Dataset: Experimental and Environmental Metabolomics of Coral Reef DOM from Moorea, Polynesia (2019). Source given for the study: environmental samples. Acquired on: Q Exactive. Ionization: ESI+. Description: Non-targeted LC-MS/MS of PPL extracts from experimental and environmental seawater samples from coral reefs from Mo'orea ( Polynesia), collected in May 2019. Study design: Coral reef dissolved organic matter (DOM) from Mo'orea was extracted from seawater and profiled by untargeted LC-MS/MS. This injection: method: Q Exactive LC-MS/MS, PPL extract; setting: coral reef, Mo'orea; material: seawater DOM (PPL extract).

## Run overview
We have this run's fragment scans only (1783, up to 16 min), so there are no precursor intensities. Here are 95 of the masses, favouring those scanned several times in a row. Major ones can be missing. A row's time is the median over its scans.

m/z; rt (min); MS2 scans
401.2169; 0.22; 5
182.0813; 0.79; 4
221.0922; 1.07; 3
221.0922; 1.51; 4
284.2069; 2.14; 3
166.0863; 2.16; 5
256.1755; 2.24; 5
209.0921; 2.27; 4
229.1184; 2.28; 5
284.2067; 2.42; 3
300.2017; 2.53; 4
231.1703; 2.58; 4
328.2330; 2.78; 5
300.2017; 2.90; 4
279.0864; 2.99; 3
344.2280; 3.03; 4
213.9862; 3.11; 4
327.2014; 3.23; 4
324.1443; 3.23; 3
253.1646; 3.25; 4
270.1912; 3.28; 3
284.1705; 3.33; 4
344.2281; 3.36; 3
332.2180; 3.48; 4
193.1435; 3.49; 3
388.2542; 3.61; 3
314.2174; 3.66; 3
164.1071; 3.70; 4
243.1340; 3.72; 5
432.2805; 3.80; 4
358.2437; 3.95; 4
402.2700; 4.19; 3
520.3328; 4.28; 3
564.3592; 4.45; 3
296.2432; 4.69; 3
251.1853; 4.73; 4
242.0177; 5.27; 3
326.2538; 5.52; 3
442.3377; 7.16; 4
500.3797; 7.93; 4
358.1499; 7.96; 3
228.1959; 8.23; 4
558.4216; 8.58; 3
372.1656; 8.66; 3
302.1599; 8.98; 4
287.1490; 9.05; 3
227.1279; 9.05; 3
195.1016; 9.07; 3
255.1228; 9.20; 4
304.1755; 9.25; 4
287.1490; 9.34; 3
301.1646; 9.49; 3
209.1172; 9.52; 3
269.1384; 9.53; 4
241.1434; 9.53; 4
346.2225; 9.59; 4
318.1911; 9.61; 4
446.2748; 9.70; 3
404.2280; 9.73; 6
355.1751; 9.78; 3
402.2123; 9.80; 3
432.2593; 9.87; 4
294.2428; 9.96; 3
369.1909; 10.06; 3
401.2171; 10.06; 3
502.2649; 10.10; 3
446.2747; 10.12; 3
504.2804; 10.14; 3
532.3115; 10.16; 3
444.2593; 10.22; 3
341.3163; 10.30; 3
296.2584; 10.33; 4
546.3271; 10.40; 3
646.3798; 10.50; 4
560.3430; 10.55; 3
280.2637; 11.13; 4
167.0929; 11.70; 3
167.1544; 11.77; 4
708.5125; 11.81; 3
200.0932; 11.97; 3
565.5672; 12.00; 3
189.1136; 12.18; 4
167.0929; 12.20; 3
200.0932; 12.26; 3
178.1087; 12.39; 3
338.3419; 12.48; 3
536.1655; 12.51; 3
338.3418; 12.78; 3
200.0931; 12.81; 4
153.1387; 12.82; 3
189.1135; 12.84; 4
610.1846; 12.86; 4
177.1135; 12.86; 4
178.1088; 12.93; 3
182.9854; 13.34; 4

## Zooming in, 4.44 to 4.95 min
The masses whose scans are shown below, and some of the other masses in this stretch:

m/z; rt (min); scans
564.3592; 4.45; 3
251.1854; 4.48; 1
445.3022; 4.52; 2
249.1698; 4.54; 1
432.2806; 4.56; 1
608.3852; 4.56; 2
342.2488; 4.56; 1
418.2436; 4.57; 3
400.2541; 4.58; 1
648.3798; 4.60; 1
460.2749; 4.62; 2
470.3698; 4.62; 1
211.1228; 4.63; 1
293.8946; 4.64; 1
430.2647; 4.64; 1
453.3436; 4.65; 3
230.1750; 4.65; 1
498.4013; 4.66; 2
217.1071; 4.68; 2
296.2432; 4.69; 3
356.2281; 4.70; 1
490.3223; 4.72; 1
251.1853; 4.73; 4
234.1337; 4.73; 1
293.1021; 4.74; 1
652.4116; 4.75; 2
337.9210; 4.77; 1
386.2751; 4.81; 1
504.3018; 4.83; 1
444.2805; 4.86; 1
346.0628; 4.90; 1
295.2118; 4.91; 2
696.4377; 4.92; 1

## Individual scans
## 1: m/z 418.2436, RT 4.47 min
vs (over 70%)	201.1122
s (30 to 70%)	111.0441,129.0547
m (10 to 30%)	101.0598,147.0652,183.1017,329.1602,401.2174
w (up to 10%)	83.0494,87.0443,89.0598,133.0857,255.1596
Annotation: The ion is C20H36NO8+.
Peaks:
  401.2174 = C20H33O8+ (NH3 lost)
  329.1602 = C16H25O7+ (C4H11NO lost)
  201.1122 = C10H17O4+
  183.1017 = C10H15O3+
  147.0652 = C6H11O4+
  129.0547 = C6H9O3+
  111.0441 = C6H7O2+
  101.0598 = C5H9O2+
  89.0598 = C4H9O2+
  87.0443 = C4H7O2+

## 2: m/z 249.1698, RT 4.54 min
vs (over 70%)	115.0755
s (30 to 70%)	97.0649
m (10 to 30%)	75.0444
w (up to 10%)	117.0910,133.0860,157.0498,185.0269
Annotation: Likely formula C12H24O5 ([M+H]+, ion C12H25O5+).
Peaks:
  117.0910 = C6H13O2+
  115.0755 = C6H11O2+
  97.0649 = C6H9O+
  75.0444 = C3H7O2+

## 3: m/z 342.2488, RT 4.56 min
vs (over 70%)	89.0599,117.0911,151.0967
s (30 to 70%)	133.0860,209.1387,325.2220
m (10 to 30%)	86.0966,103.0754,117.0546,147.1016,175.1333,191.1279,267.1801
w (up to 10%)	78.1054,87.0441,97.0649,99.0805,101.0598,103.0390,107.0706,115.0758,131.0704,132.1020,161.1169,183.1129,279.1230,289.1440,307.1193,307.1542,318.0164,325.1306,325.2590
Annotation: Likely formula C15H32O7 ([M+NH4]+, ion C15H36NO7+). Class: Organooxygen compounds.
Candidates for C15H32O7 [M+NH4]+, with the chance of each:
  OCCCOCCCOCCCOCCOCCOCCO (in silico) 6%
  CC(O)COC(C)COC(C)COCCOCCOCCO (in silico) 4%
  CC(CO)OCC(C)OCC(C)OCCOCCOCCO (in silico) 4%
  not listed 86%
Peaks:
  325.2220 = C15H33O7+ (NH3 lost)
  267.1801 = C12H27O6+ (C3H9NO lost)
  209.1387 = C9H21O5+
  175.1333 = C9H19O3+
  151.0967 = C6H15O4+
  147.1016 = C7H15O3+
  133.0860 = C6H13O3+
  131.0704 = C6H11O3+
  117.0911 = C6H13O2+
  117.0546 = C5H9O3+
  115.0758 = C6H11O2+
  107.0706 = C4H11O3+
  103.0754 = C5H11O2+
  103.0390 = C4H7O3+
  101.0598 = C5H9O2+
  99.0805 = C6H11O+
  89.0599 = C4H9O2+
  87.0441 = C4H7O2+

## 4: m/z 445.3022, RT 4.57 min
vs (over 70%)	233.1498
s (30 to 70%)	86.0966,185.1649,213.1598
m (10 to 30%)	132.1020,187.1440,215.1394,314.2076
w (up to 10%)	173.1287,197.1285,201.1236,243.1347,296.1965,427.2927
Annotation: Likely formula C21H40N4O6 ([M+H]+, ion C21H41N4O6+).
Peaks:
  427.2927 = C21H39N4O5+ (H2O lost)
  314.2076 = C15H28N3O4+
  243.1347 = C11H19N2O4+
  233.1498 = C10H21N2O4+
  215.1394 = C10H19N2O3+
  213.1598 = C11H21N2O2+
  201.1236 = C9H17N2O3+
  187.1440 = C9H19N2O2+
  185.1649 = C10H21N2O+
  132.1020 = C6H14NO2+
  86.0966 = C5H12N+

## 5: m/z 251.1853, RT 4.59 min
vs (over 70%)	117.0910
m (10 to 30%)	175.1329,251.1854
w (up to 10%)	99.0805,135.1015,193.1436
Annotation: The ion is C12H27O5+. Class: Organooxygen compounds.
Peaks:
  251.1854 = C12H27O5+ (precursor)
  175.1329 = C9H19O3+ (C3H8O2 lost)
  117.0910 = C6H13O2+
  99.0805 = C6H11O+

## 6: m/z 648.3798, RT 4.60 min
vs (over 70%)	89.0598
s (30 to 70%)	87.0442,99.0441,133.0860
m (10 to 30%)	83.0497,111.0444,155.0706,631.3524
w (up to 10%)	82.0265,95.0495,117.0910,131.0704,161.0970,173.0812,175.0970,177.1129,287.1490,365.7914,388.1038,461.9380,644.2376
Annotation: Likely formula C28H54O15 ([M+NH4]+, ion C28H58NO15+).
Candidates for C28H54O15 [M+NH4]+, with the chance of each:
  OCCOCCOCCOCCOCCOCCOC1COC2C(OCCOCCOCCOCCOCCO)COC12 (in silico) 14%
  not listed 86%
Peaks:
  631.3524 = C28H55O15+ (NH3 lost)
  287.1490 = C14H23O6+
  177.1129 = C8H17O4+
  173.0812 = C8H13O4+
  155.0706 = C8H11O3+
  133.0860 = C6H13O3+
  131.0704 = C6H11O3+
  111.0444 = C6H7O2+
  99.0441 = C5H7O2+
  95.0495 = C6H7O+
  89.0598 = C4H9O2+
  87.0442 = C4H7O2+
  83.0497 = C5H7O+

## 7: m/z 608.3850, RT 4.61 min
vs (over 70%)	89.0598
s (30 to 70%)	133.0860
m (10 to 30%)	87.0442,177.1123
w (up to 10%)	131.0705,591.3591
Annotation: Formula C26H54O14, ion [M+NH4]+. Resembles HO-PEG13-OH (OCCOCCOCCOCCOCCOCCOCCOCCOCCOCCOCCOCCOCCO) but not peak for peak; possibly an isomer.
Peaks:
  177.1123 = C8H17O4+
  133.0860 = C6H13O3+
  89.0598 = C4H9O2+
  87.0442 = C4H7O2+

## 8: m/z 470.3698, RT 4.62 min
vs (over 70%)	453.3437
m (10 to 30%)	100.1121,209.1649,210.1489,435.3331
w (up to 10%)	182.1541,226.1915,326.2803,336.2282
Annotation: [M+NH4]+ of C24H44N4O4; best candidate, uncertain: O=C1CCCCC(=O)NCCCCCCNC(=O)CCCCC(=O)NCCCCCCN1. Class: Lactams.
Candidates for C24H44N4O4 [M+NH4]+, with the chance of each:
  O=C1CCCCC(=O)NCCCCCCNC(=O)CCCCC(=O)NCCCCCCN1 68%
  not listed 32%
Peaks:
  453.3437 = C24H45N4O4+ (NH3 lost)
  435.3331 = C24H43N4O3+ (H2O + NH3 lost)
  226.1915 = C12H24N3O+
  210.1489 = C12H20NO2+
  209.1649 = C12H21N2O+
  182.1541 = C11H20NO+
  100.1121 = C6H14N+

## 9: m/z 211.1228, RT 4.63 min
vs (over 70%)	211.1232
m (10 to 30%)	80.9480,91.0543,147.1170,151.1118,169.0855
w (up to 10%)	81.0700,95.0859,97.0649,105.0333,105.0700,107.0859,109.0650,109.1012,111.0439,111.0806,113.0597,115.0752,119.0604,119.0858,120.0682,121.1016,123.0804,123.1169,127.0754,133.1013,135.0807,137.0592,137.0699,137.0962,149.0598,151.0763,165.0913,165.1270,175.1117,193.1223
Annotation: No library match. Formula: undetermined. Low-mass fragments fit 147.1170 C11H15+, 121.1016 C9H13+, 119.0858 C9H11+, 119.0604 C7H7N2+, 107.0859 C8H11+, 105.0700 C8H9+, 95.0859 C7H11+, 91.0543 C7H7+.

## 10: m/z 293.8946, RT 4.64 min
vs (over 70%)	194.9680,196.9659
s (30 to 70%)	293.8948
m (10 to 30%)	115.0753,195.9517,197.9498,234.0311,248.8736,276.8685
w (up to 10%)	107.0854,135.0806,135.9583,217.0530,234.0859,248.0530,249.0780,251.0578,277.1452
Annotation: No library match. Formula: undetermined. Losses from the precursor: NH3 to 276.8685, CH3NO to 248.8736.

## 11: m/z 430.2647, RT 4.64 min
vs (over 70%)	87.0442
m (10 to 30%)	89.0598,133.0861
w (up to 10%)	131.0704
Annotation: Likely formula C18H36O10 ([M+NH4]+, ion C18H40NO10+).
Candidates for C18H36O10 [M+NH4]+, with the chance of each:
  CC(=O)OCCOCCOCCOCCOCCOCCOCCOCCO (in silico) 19%
  OCCOCCOCCOC=COCCOCCOCCOCCOCCO 4%
  not listed 77%
Peaks:
  133.0861 = C6H13O3+
  89.0598 = C4H9O2+
  87.0442 = C4H7O2+

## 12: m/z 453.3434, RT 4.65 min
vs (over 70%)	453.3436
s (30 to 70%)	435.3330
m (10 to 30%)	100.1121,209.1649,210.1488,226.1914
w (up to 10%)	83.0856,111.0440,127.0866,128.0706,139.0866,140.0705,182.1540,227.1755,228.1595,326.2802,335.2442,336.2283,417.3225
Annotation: Elutes with scan 8, and together they fit one molecule, C24H44N4O4, as [M+NH4]+ there and [M+H]+ here. That would make the ion C24H45N4O4+.
Peaks:
  453.3436 = C24H45N4O4+ (precursor)
  435.3330 = C24H43N4O3+ (H2O lost)
  417.3225 = C24H41N4O2+ (2 H2O lost)
  336.2283 = C18H30N3O3+
  326.2802 = C18H36N3O2+
  228.1595 = C12H22NO3+
  227.1755 = C12H23N2O2+
  226.1914 = C12H24N3O+
  210.1488 = C12H20NO2+
  209.1649 = C12H21N2O+
  182.1540 = C11H20NO+
  139.0866 = C7H11N2O+
  128.0706 = C6H10NO2+
  127.0866 = C6H11N2O+
  111.0440 = C6H7O2+
  100.1121 = C6H14N+
  83.0856 = C6H11+

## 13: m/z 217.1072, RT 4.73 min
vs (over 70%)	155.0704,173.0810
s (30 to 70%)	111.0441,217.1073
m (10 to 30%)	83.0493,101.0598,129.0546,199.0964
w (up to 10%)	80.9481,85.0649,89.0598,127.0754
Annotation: The ion is C10H17O5+.
Peaks:
  217.1073 = C10H17O5+ (precursor)
  199.0964 = C10H15O4+ (H2O lost)
  173.0810 = C8H13O4+ (C2H4O lost)
  155.0704 = C8H11O3+ (C2H6O2 lost)
  129.0546 = C6H9O3+ (C4H8O2 lost)
  127.0754 = C7H11O2+ (C3H6O3 lost)
  111.0441 = C6H7O2+
  101.0598 = C5H9O2+
  89.0598 = C4H9O2+
  83.0493 = C5H7O+

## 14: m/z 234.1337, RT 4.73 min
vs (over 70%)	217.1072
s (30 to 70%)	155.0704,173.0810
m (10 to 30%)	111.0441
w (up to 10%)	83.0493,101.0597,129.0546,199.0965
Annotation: The ion is C10H20NO5+.
Peaks:
  217.1072 = C10H17O5+ (NH3 lost)
  199.0965 = C10H15O4+ (H2O + NH3 lost)
  173.0810 = C8H13O4+ (C2H7NO lost)
  155.0704 = C8H11O3+
  129.0546 = C6H9O3+
  111.0441 = C6H7O2+

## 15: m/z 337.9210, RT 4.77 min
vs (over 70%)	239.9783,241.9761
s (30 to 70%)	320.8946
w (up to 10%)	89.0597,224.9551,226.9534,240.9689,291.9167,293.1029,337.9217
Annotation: Reads as inorganic or metal-containing ion.

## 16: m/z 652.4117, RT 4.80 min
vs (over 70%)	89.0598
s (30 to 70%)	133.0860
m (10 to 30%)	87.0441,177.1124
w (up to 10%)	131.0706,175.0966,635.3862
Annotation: [M+NH4]+ of C28H58O15. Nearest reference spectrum HO-PEG14-OH, OCCOCCOCCOCCOCCOCCOCCOCCOCCOCCOCCOCCOCCOCCO; the fit is partial, so an isomer is as likely.
Peaks:
  635.3862 = C28H59O15+ (NH3 lost)
  177.1124 = C8H17O4+
  175.0966 = C8H15O4+
  133.0860 = C6H13O3+
  131.0706 = C6H11O3+
  89.0598 = C4H9O2+
  87.0441 = C4H7O2+

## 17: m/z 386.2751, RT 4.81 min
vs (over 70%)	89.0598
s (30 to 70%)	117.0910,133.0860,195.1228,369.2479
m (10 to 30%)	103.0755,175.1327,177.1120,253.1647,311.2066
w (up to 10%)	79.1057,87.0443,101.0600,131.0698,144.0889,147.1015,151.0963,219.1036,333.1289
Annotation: Likely formula C17H36O8 ([M+NH4]+, ion C17H40NO8+).
Candidates for C17H36O8 [M+NH4]+, with the chance of each:
  CC(CO)OCC(C)OCC(C)OCCOCCOCCOCCO (in silico) 16%
  not listed 84%
Peaks:
  369.2479 = C17H37O8+ (NH3 lost)
  311.2066 = C14H31O7+ (C3H9NO lost)
  253.1647 = C11H25O6+
  195.1228 = C8H19O5+
  177.1120 = C8H17O4+
  175.1327 = C9H19O3+
  151.0963 = C6H15O4+
  147.1015 = C7H15O3+
  133.0860 = C6H13O3+
  131.0698 = C6H11O3+
  117.0910 = C6H13O2+
  103.0755 = C5H11O2+
  101.0600 = C5H9O2+
  89.0598 = C4H9O2+
  87.0443 = C4H7O2+

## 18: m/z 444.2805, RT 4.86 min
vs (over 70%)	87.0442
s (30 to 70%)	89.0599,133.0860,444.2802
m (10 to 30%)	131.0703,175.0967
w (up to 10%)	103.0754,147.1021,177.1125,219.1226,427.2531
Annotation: Likely formula C19H38O10 ([M+NH4]+, ion C19H42NO10+).
Candidates for C19H38O10 [M+NH4]+, with the chance of each:
  COCCOCCOCCOCCOCCOCCOCCOCCC(=O)OC 14%
  OCCOCCOCCOCCOCCOCCOCCOCCOCC1CO1 5%
  not listed 81%
Peaks:
  444.2802 = C19H42NO10+ (precursor)
  427.2531 = C19H39O10+ (NH3 lost)
  219.1226 = C10H19O5+
  177.1125 = C8H17O4+
  175.0967 = C8H15O4+
  133.0860 = C6H13O3+
  131.0703 = C6H11O3+
  103.0754 = C5H11O2+
  89.0599 = C4H9O2+
  87.0442 = C4H7O2+

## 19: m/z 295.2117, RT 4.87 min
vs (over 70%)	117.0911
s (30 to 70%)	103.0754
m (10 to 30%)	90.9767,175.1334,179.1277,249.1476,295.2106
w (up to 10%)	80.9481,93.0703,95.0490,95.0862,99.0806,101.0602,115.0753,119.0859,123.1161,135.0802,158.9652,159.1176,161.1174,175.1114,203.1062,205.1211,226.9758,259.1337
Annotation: Likely formula C14H30O6 ([M+H]+, ion C14H31O6+).
Peaks:
  295.2106 = C14H31O6+ (precursor)
  179.1277 = C8H19O4+
  175.1334 = C9H19O3+
  161.1174 = C8H17O3+
  159.1176 = C12H15+
  135.0802 = C9H11O+
  123.1161 = C9H15+
  119.0859 = C9H11+
  117.0911 = C6H13O2+
  115.0753 = C6H11O2+
  103.0754 = C5H11O2+
  101.0602 = C5H9O2+
  99.0806 = C6H11O+
  95.0862 = C7H11+
  95.0490 = C6H7O+
  93.0703 = C7H9+

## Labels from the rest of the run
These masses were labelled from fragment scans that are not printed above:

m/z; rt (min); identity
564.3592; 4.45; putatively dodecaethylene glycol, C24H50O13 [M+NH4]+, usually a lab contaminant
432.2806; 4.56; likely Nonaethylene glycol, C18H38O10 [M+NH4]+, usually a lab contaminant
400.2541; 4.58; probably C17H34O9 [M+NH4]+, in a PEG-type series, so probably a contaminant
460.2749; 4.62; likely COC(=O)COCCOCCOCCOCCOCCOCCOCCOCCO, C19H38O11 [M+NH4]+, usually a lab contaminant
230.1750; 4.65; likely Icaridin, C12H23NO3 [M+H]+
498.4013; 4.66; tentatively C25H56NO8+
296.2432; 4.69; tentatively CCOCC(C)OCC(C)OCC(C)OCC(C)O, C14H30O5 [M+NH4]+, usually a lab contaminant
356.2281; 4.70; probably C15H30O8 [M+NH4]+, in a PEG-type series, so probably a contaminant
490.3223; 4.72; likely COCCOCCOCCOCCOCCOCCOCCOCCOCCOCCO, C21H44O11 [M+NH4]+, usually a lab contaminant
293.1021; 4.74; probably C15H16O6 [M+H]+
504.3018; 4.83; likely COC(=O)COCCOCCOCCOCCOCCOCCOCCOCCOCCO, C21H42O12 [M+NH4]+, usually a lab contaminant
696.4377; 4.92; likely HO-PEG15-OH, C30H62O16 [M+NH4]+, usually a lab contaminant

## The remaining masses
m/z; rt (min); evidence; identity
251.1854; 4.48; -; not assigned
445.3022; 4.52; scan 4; probably C21H40N4O6 [M+H]+
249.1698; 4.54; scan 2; probably C12H24O5 [M+H]+
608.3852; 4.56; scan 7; tentatively HO-PEG13-OH or an isomer, C26H54O14 [M+NH4]+, usually a lab contaminant
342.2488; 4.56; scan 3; probably C15H32O7 [M+NH4]+
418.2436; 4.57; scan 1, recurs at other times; C20H36NO8+ (perhaps background, or a peak's tail)
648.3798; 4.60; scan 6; probably C28H54O15 [M+NH4]+
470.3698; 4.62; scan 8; tentatively O=C1CCCCC(=O)NCCCCCCNC(=O)CCCCC(=O)NCCCCCCN1, C24H44N4O4 [M+NH4]+, usually a lab contaminant
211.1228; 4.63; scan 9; not assigned
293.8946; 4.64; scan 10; not assigned
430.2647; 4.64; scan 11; probably C18H36O10 [M+NH4]+
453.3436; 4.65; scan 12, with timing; probably [M+H]+ of the molecule that gives 470.3698 (tentatively O=C1CCCCC(=O)NCCCCCCNC(=O)CCCCC(=O)NCCCCCCN1), usually a lab contaminant
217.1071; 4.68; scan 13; C10H17O5+
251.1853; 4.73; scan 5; C12H27O5+
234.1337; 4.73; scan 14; C10H20NO5+
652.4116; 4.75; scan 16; tentatively HO-PEG14-OH or an isomer, C28H58O15 [M+NH4]+, usually a lab contaminant
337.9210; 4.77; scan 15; probably an inorganic or metal-containing ion
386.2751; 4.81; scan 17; probably C17H36O8 [M+NH4]+
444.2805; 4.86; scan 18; probably C19H38O10 [M+NH4]+, in a PEG-type series, so probably a contaminant
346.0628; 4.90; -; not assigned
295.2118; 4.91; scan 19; probably C14H30O6 [M+H]+

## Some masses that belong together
- At 4.62 min, 2 masses probably come from one molecule, tentatively O=C1CCCCC(=O)NCCCCCCNC(=O)CCCCC(=O)NCCCCCCN1 (C24H44N4O4), usually a lab contaminant: 470.3698 [M+NH4]+ and 453.3436 [M+H]+.